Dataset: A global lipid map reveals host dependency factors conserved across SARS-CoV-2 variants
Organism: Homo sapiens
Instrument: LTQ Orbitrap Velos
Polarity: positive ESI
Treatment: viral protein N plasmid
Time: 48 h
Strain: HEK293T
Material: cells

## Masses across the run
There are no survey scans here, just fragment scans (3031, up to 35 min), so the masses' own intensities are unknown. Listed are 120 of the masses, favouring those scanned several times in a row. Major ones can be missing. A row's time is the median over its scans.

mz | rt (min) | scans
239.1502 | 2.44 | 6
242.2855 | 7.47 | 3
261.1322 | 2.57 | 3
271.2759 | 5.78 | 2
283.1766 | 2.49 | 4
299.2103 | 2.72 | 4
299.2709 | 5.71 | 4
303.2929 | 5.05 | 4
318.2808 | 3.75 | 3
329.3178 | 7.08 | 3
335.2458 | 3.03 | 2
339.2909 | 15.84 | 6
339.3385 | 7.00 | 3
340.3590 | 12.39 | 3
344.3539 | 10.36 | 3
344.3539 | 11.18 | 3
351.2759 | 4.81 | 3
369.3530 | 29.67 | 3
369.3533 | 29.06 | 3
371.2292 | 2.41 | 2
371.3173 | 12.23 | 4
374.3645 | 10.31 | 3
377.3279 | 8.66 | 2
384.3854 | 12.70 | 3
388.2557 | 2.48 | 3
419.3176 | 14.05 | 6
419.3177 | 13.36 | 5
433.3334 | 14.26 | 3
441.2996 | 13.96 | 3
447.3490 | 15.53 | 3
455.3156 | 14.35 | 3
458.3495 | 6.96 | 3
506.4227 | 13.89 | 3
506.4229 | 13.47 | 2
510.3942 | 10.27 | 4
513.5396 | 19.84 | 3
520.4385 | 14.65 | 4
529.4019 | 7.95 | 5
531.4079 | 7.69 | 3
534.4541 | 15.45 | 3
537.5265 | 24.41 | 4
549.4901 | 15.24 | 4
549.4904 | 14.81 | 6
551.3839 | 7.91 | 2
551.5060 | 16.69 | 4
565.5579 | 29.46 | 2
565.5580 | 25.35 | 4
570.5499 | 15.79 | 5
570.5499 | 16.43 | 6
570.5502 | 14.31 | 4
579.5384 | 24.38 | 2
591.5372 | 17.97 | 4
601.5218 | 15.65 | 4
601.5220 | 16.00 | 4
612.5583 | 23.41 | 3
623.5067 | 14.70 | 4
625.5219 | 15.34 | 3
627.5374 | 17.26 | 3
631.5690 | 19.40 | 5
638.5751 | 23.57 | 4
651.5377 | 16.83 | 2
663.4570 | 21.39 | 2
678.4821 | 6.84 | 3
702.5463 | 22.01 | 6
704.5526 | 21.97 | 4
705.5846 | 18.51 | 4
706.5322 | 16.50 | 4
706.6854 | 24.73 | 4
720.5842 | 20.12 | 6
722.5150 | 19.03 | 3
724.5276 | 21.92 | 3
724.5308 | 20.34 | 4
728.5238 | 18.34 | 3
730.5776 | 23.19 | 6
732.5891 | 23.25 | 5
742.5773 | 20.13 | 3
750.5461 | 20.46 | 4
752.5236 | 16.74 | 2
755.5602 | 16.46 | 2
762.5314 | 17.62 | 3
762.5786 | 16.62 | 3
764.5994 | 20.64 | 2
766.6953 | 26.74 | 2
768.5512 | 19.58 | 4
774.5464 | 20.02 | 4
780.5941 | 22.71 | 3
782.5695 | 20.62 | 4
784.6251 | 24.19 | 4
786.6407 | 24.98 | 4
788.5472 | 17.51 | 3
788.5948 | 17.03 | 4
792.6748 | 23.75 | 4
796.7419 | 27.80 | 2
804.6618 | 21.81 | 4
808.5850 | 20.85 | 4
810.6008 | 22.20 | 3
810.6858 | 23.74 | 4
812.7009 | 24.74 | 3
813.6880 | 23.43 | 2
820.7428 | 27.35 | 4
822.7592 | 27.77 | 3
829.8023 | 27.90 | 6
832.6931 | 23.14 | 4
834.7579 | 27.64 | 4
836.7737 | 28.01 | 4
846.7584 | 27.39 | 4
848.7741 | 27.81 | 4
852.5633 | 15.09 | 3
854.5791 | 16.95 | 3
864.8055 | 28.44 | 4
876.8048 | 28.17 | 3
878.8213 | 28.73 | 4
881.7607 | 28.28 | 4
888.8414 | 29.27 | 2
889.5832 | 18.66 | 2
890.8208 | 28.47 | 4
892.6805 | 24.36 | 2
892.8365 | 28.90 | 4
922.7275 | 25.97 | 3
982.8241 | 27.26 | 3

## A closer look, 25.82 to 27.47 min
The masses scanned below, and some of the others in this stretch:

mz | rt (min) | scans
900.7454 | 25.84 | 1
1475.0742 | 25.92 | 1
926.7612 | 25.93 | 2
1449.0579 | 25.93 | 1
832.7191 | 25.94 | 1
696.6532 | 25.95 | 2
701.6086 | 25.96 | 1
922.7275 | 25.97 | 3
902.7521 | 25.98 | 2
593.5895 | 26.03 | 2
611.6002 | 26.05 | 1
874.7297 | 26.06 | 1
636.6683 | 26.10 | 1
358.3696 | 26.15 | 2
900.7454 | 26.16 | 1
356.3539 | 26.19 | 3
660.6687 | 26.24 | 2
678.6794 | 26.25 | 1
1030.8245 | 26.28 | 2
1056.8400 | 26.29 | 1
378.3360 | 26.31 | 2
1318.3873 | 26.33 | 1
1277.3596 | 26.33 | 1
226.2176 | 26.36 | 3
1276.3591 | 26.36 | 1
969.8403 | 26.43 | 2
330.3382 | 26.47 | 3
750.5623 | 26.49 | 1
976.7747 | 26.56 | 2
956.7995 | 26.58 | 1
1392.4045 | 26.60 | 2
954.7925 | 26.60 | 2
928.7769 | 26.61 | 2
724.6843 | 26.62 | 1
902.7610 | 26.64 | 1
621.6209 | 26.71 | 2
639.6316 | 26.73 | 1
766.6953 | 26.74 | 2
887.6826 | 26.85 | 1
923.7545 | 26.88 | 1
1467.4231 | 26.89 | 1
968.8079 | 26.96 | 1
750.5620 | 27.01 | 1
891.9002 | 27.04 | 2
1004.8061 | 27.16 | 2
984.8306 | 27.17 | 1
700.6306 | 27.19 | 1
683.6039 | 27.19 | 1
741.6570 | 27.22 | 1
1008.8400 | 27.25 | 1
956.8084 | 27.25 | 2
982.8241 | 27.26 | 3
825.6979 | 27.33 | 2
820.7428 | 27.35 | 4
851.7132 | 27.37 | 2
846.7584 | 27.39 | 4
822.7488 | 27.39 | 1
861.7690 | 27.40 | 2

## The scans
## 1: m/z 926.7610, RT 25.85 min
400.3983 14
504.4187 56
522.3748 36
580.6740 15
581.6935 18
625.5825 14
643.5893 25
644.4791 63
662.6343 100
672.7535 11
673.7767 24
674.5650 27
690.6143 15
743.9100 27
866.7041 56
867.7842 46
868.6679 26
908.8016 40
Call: Tentative composition C54H105NO8P+. Another ion of the same compound would help confirm this.

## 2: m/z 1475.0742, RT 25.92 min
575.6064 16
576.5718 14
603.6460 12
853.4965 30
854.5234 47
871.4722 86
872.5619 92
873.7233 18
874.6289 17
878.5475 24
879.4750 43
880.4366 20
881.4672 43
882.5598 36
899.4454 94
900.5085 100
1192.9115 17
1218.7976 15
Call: Tentative composition C81H154NO17P2+. This scan alone may not settle the call. Much of the strong signal is not assigned to this ion.

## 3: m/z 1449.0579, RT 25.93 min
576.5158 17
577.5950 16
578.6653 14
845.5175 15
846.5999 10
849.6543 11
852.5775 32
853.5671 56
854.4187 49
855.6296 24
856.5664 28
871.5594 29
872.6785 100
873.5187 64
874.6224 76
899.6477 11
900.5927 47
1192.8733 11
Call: Tentative composition C79H152NO17P2+. Much of the strong signal is not assigned to this ion.

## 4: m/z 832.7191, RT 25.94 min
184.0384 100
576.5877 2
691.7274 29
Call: Tentative composition C48H99NO7P+. This scan alone may not settle the call.
Peak formulas, by exact mass: 184.0384 = C4H11NO5P+

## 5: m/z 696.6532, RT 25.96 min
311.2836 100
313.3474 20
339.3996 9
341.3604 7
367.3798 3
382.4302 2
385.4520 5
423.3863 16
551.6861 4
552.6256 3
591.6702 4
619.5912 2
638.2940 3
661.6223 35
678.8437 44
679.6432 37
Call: Composition C43H86NO5+; not identified further.
Peak formulas, by exact mass: 423.3863 = C27H51O3+; 339.3996 = C24H51+; 313.3474 = C21H45O+

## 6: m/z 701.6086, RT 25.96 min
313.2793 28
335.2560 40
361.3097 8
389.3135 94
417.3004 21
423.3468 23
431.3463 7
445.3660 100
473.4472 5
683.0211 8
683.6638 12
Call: Tentative composition C43H82NaO5+. Another ion of the same compound would help confirm this.

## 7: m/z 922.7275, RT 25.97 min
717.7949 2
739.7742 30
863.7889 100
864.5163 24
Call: Tentative composition C52H102NNaO8P+. Another ion of the same compound would help confirm this. Much of the strong signal is not assigned to this ion.

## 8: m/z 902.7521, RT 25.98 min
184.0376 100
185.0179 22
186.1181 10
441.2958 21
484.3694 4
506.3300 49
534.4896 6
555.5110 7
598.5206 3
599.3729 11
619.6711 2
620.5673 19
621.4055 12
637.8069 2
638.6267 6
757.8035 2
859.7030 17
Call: Tentative composition C52H103NO8P+. The selected precursor is its M+2 isotope peak.

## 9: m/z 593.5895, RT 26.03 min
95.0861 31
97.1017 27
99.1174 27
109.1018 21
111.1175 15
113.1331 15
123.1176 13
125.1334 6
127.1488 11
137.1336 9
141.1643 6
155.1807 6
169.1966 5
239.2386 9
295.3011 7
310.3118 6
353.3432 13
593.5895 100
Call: Tentative composition C39H77O3+. Another ion of the same compound would help confirm this.
Peak formulas, by exact mass: 593.5895 = precursor; 353.3432 = C23H45O2+; 295.3011 = C20H39O+; 239.2386 = C16H31O+; 169.1966 = C12H25+; 155.1807 = C11H23+; 141.1643 = C10H21+; 137.1336 = C10H17+; 127.1488 = C9H19+; 125.1334 = C9H17+; 123.1176 = C9H15+; 113.1331 = C8H17+; 111.1175 = C8H15+; 109.1018 = C8H13+; 99.1174 = C7H15+; 97.1017 = C7H13+; 95.0861 = C7H11+

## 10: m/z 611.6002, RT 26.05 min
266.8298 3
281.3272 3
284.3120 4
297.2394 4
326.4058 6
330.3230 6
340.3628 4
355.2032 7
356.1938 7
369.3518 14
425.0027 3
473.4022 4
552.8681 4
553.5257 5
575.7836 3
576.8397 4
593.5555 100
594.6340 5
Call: Composition C39H79O4+; not identified further. This scan alone may not settle the call. Much of the strong signal is not assigned to this ion.

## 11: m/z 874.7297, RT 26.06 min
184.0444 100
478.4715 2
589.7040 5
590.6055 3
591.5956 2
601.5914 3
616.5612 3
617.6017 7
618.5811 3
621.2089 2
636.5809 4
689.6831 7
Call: Tentative composition C50H101NO8P+. This scan alone may not settle the call.
Peak formulas, by exact mass: 689.6831 = C46H89O3+ (C4H12NO5P lost); 617.6017 = C38H82O3P+

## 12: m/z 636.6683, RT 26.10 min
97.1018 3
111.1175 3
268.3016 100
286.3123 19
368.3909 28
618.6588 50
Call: [M+H]+ of C42H85NO2; a weak lead is N-[(2S,3R)-3-hydroxyoctadecan-2-yl]tetracosanamide, CCCCCCCCCCCCCCCCCCCCCCCC(=O)NC(C)C(O)CCCCCCCCCCCCCCC or something close to it.
Peak formulas, by exact mass: 618.6588 = C42H84NO+ (H2O lost); 368.3909 = C24H50NO+; 286.3123 = C18H40NO+; 268.3016 = C18H38N+

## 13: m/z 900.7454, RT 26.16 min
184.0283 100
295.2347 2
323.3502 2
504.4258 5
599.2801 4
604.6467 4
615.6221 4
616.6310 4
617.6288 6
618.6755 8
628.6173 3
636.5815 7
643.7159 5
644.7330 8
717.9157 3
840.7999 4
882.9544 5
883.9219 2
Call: Composition C52H103NO8P+; not identified further. This scan alone may not settle the call.

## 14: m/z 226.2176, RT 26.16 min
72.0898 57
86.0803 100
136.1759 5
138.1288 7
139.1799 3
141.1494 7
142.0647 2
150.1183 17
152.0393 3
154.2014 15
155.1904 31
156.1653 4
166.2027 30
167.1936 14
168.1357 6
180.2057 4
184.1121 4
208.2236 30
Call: Tentative composition C14H28NO+. This scan alone may not settle the call. Much of the strong signal is not assigned to this ion.

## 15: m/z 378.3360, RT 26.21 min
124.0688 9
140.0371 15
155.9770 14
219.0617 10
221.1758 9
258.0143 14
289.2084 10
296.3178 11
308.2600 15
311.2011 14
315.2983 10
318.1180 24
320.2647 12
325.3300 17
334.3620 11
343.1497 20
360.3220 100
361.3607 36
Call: Composition C22H45NNaO2+; not identified further. Another ion of the same compound would help confirm this. Much of the strong signal is not assigned to this ion.

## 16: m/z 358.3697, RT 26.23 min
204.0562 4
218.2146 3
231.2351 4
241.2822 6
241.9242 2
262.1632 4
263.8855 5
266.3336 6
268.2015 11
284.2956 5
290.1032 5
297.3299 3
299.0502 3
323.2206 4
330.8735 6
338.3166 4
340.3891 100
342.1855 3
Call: Tentative composition C22H48NO2+.

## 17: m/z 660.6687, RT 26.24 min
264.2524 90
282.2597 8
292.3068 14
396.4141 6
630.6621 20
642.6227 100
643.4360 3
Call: Tentative composition C44H86NO2+. This scan alone may not settle the call. Much of the strong signal is not assigned to this ion.

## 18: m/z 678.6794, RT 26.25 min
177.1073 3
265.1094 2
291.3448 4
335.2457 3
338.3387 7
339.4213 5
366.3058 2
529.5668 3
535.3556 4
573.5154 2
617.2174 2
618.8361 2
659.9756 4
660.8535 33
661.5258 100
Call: Tentative composition C44H88NO3+. This scan alone may not settle the call. Much of the strong signal is not assigned to this ion.

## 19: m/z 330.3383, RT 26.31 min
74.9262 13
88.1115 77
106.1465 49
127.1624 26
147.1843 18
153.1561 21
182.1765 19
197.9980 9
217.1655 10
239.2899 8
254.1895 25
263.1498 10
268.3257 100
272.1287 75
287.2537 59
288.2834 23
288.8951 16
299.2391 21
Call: Tentative composition C20H44NO2+. Much of the strong signal is not assigned to this ion.

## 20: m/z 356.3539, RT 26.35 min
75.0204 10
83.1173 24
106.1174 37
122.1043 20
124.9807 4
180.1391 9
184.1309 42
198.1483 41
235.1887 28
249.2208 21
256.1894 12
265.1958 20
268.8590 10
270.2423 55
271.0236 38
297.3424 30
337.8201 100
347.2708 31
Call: Composition C22H46NO2+; not identified further.

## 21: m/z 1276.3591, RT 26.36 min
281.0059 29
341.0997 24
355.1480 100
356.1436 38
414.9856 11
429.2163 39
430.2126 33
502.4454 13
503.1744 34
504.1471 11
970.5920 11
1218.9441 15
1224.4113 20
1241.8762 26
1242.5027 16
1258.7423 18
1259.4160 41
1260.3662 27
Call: Likely siloxane background ion. This scan alone may not settle the call.

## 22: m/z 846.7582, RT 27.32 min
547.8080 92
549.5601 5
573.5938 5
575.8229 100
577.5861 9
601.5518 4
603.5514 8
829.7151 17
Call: Composition C53H100NO6+; not identified further. This scan alone may not settle the call. Much of the strong signal is not assigned to this ion.

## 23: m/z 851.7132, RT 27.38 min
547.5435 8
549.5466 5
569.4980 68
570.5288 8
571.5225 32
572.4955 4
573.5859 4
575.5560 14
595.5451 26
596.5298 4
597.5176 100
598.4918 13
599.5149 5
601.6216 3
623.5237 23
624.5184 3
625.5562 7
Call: Composition C53H96NaO6+; not identified further. This scan alone may not settle the call.

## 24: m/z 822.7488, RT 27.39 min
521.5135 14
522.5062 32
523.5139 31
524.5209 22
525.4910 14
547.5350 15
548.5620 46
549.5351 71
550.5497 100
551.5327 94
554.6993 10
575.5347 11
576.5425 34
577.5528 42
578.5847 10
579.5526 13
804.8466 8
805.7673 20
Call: Tentative composition C51H98NO6+. The selected precursor is its M+2 isotope peak.

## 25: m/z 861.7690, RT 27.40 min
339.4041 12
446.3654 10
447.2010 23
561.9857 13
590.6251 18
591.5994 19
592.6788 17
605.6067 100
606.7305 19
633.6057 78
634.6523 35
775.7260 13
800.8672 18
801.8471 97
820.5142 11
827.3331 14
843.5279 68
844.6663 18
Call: Composition C53H101N2O6+; not identified further. Another ion of the same compound would help confirm this.

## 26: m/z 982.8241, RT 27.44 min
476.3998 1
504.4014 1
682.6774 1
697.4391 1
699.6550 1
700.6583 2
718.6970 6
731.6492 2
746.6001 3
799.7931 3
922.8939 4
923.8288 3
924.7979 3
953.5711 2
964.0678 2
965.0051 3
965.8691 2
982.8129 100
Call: Tentative composition C58H113NO8P+. Another ion of the same compound would help confirm this.

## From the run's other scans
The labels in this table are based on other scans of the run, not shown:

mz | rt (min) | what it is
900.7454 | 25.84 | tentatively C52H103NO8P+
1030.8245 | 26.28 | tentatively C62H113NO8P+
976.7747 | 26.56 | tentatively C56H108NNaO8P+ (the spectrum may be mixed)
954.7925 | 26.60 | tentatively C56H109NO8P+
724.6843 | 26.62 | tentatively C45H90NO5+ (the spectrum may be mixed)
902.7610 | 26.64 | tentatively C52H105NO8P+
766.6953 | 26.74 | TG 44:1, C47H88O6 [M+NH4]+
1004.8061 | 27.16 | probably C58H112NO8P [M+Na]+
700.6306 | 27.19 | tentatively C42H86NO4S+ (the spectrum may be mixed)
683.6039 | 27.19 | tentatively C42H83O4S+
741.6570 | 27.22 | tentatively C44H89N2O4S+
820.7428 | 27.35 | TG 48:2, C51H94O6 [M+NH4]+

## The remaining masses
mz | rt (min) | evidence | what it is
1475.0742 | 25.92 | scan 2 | tentatively C81H154NO17P2+ (the spectrum may be mixed)
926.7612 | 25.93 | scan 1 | tentatively C54H105NO8P+
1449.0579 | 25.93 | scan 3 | tentatively C79H152NO17P2+ (the spectrum may be mixed)
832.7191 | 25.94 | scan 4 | tentatively C48H99NO7P+
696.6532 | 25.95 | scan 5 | C43H86NO5+
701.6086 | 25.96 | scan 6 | tentatively C43H82NaO5+
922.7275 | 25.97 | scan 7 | tentatively C52H102NNaO8P+ (the spectrum may be mixed)
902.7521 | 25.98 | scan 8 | perhaps an isotope peak of C52H103NO8P+
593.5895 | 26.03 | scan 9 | tentatively C39H77O3+
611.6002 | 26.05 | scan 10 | probably C39H79O4+ (the spectrum may be mixed)
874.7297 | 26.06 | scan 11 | tentatively C50H101NO8P+
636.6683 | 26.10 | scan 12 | tentatively N-[(2S,3R)-3-hydroxyoctadecan-2-yl]tetracosanamide or an isomer, C42H85NO2 [M+H]+
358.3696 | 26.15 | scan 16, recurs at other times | tentatively C22H48NO2+ (perhaps background, or a peak's tail)
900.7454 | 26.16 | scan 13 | probably C52H103NO8P+
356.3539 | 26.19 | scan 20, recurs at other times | probably C22H46NO2+ (perhaps background, or a peak's tail)
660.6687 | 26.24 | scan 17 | tentatively C44H86NO2+ (the spectrum may be mixed)
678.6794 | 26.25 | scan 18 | tentatively C44H88NO3+ (the spectrum may be mixed)
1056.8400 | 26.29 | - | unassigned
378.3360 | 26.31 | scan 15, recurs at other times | probably C22H45NNaO2+ (the spectrum may be mixed) (perhaps background, or a peak's tail)
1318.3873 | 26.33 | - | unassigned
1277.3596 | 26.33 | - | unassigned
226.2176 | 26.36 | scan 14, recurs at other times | tentatively C14H28NO+ (the spectrum may be mixed) (perhaps background, or a peak's tail)
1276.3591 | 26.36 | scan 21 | probably a siloxane background ion
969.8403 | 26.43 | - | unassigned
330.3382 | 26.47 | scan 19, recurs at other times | tentatively C20H44NO2+ (the spectrum may be mixed) (perhaps background, or a peak's tail)
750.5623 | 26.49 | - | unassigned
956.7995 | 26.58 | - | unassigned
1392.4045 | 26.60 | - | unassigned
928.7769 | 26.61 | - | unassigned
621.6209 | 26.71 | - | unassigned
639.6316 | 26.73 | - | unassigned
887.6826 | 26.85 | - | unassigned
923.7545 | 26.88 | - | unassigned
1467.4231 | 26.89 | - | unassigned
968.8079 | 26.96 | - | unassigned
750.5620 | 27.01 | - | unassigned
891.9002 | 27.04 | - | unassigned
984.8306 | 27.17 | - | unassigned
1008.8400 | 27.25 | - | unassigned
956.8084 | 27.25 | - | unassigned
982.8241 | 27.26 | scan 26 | tentatively C58H113NO8P+
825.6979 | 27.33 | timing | probably [M+Na]+ of the molecule that gives 820.7428 (TG 48:2)
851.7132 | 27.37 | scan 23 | probably C53H96NaO6+
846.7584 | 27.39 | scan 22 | probably C53H100NO6+ (the spectrum may be mixed)
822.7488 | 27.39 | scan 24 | perhaps an isotope peak of C51H98NO6+
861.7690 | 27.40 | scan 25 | probably C53H101N2O6+

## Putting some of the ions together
- At 27.35 min, 2 masses probably come from one molecule, TG 48:2 (C51H94O6): 820.7428 [M+NH4]+ and 825.6979 [M+Na]+.